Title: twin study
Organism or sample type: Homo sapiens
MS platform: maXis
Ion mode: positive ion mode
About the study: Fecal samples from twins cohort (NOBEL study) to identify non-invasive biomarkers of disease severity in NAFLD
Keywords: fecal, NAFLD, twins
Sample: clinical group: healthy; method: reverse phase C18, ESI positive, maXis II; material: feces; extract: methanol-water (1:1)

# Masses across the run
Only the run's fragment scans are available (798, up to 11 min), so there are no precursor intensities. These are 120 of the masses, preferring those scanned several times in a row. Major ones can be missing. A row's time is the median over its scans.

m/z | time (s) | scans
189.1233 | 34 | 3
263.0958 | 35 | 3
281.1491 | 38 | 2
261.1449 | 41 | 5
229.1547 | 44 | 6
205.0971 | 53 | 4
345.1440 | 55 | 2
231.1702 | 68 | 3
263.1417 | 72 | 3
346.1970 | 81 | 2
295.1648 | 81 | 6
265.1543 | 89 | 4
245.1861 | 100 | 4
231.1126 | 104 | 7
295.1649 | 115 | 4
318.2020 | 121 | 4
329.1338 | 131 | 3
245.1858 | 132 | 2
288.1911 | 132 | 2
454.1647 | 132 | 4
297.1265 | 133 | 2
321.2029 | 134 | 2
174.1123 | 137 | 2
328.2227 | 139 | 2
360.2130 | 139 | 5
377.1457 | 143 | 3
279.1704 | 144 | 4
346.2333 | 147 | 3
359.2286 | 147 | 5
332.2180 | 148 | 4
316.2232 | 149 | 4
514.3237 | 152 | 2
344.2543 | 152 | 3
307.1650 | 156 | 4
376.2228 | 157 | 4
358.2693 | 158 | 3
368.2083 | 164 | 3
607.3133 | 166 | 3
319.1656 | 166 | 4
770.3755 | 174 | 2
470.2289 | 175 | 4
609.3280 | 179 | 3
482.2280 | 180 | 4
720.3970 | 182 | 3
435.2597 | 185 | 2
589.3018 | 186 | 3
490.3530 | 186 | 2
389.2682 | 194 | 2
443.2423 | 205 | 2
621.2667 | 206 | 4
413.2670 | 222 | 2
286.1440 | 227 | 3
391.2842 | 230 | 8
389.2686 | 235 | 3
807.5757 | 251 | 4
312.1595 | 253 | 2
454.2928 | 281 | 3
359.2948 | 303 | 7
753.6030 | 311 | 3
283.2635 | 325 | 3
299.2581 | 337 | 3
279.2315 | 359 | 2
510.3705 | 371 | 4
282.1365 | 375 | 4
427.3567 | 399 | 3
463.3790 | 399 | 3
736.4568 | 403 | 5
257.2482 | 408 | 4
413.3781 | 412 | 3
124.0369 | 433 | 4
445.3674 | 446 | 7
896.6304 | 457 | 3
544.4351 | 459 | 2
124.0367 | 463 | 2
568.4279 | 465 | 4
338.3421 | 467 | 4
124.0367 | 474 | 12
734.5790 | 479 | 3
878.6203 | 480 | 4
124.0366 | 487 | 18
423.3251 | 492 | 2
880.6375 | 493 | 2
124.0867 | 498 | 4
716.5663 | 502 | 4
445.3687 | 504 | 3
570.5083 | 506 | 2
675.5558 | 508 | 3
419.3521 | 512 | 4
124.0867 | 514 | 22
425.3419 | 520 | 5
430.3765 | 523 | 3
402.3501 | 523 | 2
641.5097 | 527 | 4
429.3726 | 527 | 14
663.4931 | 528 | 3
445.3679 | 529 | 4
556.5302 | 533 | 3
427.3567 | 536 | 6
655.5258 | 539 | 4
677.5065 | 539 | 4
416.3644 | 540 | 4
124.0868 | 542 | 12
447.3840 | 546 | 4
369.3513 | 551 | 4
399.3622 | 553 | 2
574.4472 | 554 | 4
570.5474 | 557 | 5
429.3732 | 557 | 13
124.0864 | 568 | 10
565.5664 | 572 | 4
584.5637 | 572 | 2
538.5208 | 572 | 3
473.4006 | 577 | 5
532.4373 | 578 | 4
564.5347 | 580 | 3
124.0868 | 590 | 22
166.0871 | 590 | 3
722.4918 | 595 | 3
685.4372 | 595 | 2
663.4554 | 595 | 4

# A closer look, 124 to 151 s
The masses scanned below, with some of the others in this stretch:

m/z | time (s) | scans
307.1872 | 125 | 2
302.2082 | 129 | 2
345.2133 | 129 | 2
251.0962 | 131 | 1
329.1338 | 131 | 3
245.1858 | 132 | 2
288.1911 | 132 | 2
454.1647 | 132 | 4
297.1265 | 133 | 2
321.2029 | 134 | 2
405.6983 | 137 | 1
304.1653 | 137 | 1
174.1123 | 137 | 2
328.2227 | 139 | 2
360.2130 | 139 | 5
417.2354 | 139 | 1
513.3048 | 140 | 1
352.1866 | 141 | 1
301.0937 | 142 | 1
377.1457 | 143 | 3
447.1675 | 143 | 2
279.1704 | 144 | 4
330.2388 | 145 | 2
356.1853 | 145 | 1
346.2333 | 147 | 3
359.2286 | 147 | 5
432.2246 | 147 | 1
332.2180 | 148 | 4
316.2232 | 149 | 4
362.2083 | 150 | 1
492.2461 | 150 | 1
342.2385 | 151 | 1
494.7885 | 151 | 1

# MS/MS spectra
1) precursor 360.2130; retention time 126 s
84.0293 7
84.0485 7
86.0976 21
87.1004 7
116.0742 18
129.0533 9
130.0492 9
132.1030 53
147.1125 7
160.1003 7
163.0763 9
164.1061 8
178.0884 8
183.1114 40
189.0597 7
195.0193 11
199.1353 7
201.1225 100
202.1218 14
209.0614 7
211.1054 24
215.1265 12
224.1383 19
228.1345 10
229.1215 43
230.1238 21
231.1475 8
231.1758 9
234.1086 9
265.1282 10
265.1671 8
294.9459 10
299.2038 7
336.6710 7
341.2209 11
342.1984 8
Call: Likely formula C16H29N3O6 ([M+H]+, ion C16H30N3O6+).

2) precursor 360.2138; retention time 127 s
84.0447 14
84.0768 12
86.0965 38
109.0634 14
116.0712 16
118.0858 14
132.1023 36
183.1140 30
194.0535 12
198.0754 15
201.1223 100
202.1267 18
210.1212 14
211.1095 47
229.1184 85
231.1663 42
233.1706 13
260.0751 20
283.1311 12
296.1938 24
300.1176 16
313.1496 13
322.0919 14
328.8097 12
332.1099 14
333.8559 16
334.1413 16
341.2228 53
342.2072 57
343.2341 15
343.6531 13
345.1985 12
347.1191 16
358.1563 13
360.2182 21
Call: Best ion formula, uncertain: C16H30N3O6+. This scan alone may not settle the call.

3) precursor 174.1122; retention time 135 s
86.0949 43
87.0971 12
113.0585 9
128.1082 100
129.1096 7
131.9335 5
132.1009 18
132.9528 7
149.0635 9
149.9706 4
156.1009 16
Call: The ion is C8H16NO3+. This scan alone may not settle the call.

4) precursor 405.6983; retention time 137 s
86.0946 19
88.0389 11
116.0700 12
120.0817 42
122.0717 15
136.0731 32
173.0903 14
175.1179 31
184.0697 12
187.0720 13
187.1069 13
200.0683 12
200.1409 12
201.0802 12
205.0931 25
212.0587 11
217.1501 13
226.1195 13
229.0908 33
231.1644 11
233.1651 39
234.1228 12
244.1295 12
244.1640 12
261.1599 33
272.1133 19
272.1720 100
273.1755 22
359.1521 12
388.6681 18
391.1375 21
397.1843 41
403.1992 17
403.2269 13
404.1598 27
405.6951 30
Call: Small ions: 122.0717 C6H8N3+, 88.0389 C3H6NO2+.

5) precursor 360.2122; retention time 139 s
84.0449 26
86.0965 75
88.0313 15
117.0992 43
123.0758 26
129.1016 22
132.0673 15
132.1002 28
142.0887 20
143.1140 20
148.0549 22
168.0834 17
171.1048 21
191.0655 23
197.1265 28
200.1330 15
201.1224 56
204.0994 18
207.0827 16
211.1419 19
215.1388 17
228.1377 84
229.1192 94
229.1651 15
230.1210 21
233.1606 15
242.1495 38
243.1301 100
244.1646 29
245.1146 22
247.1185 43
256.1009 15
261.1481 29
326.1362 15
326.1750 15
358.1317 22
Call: Likely formula C16H29N3O6 ([M+H]+, ion C16H30N3O6+). This scan alone may not settle the call. (p = 0.71).
Peaks: 84.0449: C4H6NO+; 86.0965: C5H12N+; 88.0313: C7H4+•; 123.0758: C3H11N2O3+; 129.1016: C6H13N2O+; 132.0673: C8H8N2+•; 171.1048: C12H13N+•; 191.0655: C6H11N2O5+; 201.1224: C9H17N2O3+; 215.1388: C10H19N2O3+; 228.1377: C15H18NO+; 229.1192: C10H17N2O4+; 242.1495: C11H20N3O3+; 247.1185: C11H19O6+; 261.1481: C14H19N3O2+•
Chance of each structure for C16H29N3O6 [M+H]+: Asp-Leu-Ile, CCC(C)C(NC(=O)C(CC(C)C)NC(=O)C(N)CC(=O)O)C(=O)O (5%); Asp-Ile-Ile, CCC(C)C(NC(=O)C(NC(=O)C(N)CC(=O)O)C(C)CC)C(=O)O (5%); Asp-Leu-Leu, CC(C)CC(NC(=O)C(CC(C)C)NC(=O)C(N)CC(=O)O)C(=O)O (3%); none of these (87%)

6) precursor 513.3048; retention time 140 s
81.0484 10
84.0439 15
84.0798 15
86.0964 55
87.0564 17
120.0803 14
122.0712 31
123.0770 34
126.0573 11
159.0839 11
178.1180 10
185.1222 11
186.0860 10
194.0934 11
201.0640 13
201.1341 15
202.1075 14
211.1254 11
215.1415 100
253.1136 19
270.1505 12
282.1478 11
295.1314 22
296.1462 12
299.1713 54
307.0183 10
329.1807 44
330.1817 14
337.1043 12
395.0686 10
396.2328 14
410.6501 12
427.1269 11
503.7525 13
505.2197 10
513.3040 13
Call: Small ions: 122.0712 C6H8N3+, 120.0803 C8H10N+, 86.0964 C5H12N+, 84.0439 C4H6NO+.

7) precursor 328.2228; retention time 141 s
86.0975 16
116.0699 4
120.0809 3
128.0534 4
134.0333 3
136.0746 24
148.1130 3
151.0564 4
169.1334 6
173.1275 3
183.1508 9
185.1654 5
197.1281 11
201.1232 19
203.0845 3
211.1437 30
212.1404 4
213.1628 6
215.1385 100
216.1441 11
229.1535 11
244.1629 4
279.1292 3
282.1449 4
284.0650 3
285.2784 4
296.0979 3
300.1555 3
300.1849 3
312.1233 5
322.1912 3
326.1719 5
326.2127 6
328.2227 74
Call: Likely formula C16H29N3O4 ([M+H]+, ion C16H30N3O4+). This scan alone may not settle the call. (p = 0.90).
Peaks: 169.1334: C9H17N2O+; 185.1654: C10H21N2O+; 197.1281: C10H17N2O2+; 201.1232: C9H17N2O3+; 211.1437: C11H19N2O2+; 215.1385: C10H19N2O3+; 328.2227: C16H30N3O4+ precursor
Chance of each structure for C16H29N3O4 [M+H]+: Ile-Val-Pro, CCC(C)C(N)C(=O)NC(C(=O)N1CCCC1C(=O)O)C(C)C (7%); Leu-Val-Pro, CC(C)CC(N)C(=O)NC(C(=O)N1CCCC1C(=O)O)C(C)C (6%); none of these (87%)

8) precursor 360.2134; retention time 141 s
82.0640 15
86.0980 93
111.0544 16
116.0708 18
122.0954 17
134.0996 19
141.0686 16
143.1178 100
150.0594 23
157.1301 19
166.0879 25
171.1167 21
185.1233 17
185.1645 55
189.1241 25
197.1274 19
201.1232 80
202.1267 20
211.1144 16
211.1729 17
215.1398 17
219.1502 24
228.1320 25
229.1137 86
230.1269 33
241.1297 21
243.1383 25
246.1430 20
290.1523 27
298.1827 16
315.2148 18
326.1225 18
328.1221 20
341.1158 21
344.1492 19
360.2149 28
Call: Best ion formula, uncertain: C16H30N3O6+. This scan alone may not settle the call.

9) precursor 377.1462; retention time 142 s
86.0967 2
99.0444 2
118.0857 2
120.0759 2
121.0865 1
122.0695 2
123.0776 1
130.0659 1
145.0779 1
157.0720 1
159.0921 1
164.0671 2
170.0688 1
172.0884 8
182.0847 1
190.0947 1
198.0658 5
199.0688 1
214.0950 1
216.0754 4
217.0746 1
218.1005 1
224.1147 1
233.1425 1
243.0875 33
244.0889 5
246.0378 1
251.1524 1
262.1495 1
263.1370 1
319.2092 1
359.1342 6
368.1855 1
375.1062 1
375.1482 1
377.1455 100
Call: [M+H]+ of C17H20N4O6, probably Riboflavin, Cc1cc2nc3c(=O)[nH]c(=O)nc-3n(CC(O)C(O)C(O)CO)c2cc1C. (p = 0.89). Likely class: Pteridines and derivatives.
Peaks: 86.0967: C5H12N+; 99.0444: C5H7O2+; 118.0857: C5H12NO2+; 120.0759: C3H10N3O2+; 164.0671: C4H10N3O4+; 172.0884: C12H12O+•; 198.0658: C11H8N3O+; 243.0875: C12H11N4O2+ (piece *n1c2nc(=O)[nH]c(=O)c-2nc2cc(C)c(C)cc21); 359.1342: C17H19N4O5+; 377.1455: C17H21N4O6+ precursor
Chance of each structure for C17H20N4O6 [M+H]+: Riboflavin, Cc1cc2nc3c(=O)[nH]c(=O)nc-3n(CC(O)C(O)C(O)CO)c2cc1C (89%); none of these (11%)

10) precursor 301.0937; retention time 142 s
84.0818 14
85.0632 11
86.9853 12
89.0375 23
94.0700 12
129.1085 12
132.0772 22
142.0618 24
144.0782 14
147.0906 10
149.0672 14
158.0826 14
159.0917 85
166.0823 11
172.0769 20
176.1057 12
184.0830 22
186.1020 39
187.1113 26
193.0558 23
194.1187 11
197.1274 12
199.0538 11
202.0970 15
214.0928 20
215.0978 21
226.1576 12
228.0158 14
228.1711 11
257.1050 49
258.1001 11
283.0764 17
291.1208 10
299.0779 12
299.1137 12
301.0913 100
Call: Neutral losses: CO2 to 257.1050. Small ions: 159.0917 C10H11N2+.

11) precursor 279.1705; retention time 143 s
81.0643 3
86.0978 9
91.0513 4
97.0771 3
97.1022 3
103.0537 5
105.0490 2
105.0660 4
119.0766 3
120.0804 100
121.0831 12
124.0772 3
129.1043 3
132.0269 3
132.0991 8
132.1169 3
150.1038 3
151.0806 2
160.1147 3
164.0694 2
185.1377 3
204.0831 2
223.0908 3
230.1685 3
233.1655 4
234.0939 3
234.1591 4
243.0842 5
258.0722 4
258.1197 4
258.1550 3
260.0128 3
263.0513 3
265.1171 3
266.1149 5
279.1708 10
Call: Tentatively Phenylalanylisoleucine, CCC(C)C(NC(=O)C(N)Cc1ccccc1)C(=O)O or a related isomer (C15H22N2O3, [M+H]+). (p = 0.63). Likely class: Carboxylic acids and derivatives.
Peaks: 103.0537: C8H7+; 120.0804: C8H10N+; 233.1655: C14H21N2O+; 279.1708: C15H23N2O3+ precursor
Chance of each structure for C15H22N2O3 [M+H]+: Phenylalanylisoleucine, CCC(C)C(NC(=O)C(N)Cc1ccccc1)C(=O)O (8%); H-Phe-Leu-OH, CC(C)CC(NC(=O)C(N)Cc1ccccc1)C(=O)O (3%); none of these (89%)

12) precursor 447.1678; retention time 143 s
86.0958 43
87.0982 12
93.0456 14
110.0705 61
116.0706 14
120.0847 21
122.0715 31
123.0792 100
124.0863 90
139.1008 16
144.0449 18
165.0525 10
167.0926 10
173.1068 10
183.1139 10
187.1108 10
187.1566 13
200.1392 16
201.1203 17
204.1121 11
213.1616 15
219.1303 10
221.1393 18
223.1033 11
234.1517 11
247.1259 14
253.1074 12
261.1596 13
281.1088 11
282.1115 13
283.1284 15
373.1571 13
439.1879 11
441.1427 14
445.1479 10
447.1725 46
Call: Small ions: 173.1068 C11H13N2+, 167.0926 C7H11N4O+, 122.0715 C6H8N3+, 116.0706 C5H10NO2+.

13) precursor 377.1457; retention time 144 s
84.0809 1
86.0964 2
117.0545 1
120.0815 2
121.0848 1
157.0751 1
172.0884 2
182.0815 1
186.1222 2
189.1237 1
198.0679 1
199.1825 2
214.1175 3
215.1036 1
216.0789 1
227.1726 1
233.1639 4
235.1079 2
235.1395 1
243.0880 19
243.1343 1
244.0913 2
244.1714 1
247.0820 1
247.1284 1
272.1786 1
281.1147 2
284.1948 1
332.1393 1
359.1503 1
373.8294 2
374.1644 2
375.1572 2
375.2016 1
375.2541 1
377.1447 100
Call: [M+H]+ of C17H20N4O6; best candidate, uncertain: Riboflavin, Cc1cc2nc3c(=O)[nH]c(=O)nc-3n(CC(O)C(O)C(O)CO)c2cc1C. (p = 0.58). Likely class: Pteridines and derivatives.
Peaks: 84.0809: C5H10N+; 86.0964: C5H12N+; 117.0545: C5H9O3+; 120.0815: C8H10N+; 157.0751: C10H9N2+; 172.0884: C12H12O+•; 182.0815: C9H12NO3+; 215.1036: C9H15N2O4+; 233.1639: C14H21N2O+; 235.1079: C12H15N2O3+; 243.0880: C12H11N4O2+; 247.0820: C11H11N4O3+; 377.1447: C17H21N4O6+ precursor
Chance of each structure for C17H20N4O6 [M+H]+: Riboflavin, Cc1cc2nc3c(=O)[nH]c(=O)nc-3n(CC(O)C(O)C(O)CO)c2cc1C (58%); Cc1ccc2c(nc3c(=O)[nH]c(=O)nc-3n2CC(O)C(O)C(O)CO)c1C (5%); none of these (37%)

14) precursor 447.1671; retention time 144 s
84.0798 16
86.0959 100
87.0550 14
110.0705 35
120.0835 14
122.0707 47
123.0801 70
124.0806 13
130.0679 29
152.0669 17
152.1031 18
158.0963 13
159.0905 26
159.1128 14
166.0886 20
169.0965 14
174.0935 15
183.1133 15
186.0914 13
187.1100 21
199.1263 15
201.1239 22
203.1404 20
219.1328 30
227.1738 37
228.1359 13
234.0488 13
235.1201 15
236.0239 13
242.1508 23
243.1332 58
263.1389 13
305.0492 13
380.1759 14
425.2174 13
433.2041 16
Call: Small ions: 159.1128 C7H15N2O2+, 158.0963 C11H12N+, 123.0801 C8H11O+, 87.0550 C3H7N2O+, 86.0959 C5H12N+.

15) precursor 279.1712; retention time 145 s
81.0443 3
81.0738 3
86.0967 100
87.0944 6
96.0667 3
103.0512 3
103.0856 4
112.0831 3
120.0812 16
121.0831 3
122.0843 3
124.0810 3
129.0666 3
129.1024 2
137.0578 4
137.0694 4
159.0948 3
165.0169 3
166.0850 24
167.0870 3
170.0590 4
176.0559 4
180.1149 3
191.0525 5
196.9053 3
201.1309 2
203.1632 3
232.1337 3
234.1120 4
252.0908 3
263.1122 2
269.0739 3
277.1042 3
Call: Likely formula C15H22N2O3 ([M+H]+, ion C15H23N2O3+). This scan alone may not settle the call. (p = 0.88).
Peaks: 86.0967: C5H12N+; 120.0812: C8H10N+; 234.1120: C13H16NO3+
Chance of each structure for C15H22N2O3 [M+H]+: H-Leu-Phe-OH, CC(C)CC(N)C(=O)NC(Cc1ccccc1)C(=O)O (17%); H-Ile-Phe, CCC(C)C(N)C(=O)NC(Cc1ccccc1)C(=O)O (8%); none of these (75%)

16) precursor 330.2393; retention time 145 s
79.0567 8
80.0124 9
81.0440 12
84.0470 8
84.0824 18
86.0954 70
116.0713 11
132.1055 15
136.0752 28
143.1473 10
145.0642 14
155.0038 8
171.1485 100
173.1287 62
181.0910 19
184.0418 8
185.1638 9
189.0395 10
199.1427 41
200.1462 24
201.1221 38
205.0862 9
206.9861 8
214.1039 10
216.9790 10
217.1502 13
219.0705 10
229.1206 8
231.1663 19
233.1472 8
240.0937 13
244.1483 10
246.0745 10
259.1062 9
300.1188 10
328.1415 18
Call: Best ion formula, uncertain: C16H32N3O4+. This scan alone may not settle the call.

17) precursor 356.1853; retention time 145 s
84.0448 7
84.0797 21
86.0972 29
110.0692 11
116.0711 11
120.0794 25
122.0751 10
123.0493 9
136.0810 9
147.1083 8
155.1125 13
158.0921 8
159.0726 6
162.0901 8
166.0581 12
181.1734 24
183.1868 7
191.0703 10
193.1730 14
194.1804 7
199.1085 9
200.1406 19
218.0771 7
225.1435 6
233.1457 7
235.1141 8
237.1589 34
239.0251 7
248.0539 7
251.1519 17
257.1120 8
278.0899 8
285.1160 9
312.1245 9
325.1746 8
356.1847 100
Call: Best ion formula, uncertain: C21H26NO4+.

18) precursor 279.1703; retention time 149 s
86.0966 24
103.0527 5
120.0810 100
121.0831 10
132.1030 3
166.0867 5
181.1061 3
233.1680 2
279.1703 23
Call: Tentatively H-Leu-Phe-OH, CC(C)CC(N)C(=O)NC(Cc1ccccc1)C(=O)O or a related isomer (C15H22N2O3, [M+H]+). (p = 0.55). Likely class: Carboxylic acids and derivatives. This scan alone may not settle the call.
Peaks: 86.0966: C5H12N+; 120.0810: C8H10N+; 166.0867: C9H12NO2+; 279.1703: C15H23N2O3+ precursor
Chance of each structure for C15H22N2O3 [M+H]+: H-Leu-Phe-OH, CC(C)CC(N)C(=O)NC(Cc1ccccc1)C(=O)O (20%); H-Ile-Phe, CCC(C)C(N)C(=O)NC(Cc1ccccc1)C(=O)O (5%); none of these (75%)

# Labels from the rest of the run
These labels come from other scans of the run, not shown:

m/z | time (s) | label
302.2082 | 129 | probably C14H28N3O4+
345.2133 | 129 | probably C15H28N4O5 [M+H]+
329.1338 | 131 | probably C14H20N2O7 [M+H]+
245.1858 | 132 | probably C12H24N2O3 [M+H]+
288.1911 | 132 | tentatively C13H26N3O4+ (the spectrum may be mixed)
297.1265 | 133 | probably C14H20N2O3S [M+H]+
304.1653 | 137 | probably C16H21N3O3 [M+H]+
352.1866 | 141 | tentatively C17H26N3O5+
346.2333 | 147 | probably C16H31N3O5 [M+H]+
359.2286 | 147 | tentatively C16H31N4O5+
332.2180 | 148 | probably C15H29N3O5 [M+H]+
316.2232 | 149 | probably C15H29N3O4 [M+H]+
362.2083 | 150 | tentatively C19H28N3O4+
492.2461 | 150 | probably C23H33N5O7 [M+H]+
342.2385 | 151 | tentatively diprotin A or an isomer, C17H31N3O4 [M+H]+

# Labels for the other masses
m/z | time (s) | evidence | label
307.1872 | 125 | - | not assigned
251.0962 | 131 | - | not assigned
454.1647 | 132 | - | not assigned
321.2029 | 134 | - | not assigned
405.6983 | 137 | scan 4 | not assigned
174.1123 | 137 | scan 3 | probably C8H16NO3+
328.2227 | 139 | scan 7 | probably C16H29N3O4 [M+H]+
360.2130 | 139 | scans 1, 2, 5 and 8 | probably C16H29N3O6 [M+H]+
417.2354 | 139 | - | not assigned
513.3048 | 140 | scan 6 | not assigned
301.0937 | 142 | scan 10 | not assigned
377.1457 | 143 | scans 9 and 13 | likely Riboflavin, C17H20N4O6 [M+H]+
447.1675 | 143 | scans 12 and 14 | not assigned
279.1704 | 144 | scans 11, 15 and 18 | tentatively Phenylalanylisoleucine or an isomer, C15H22N2O3 [M+H]+
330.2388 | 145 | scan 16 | tentatively C16H32N3O4+
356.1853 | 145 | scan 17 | tentatively C21H26NO4+
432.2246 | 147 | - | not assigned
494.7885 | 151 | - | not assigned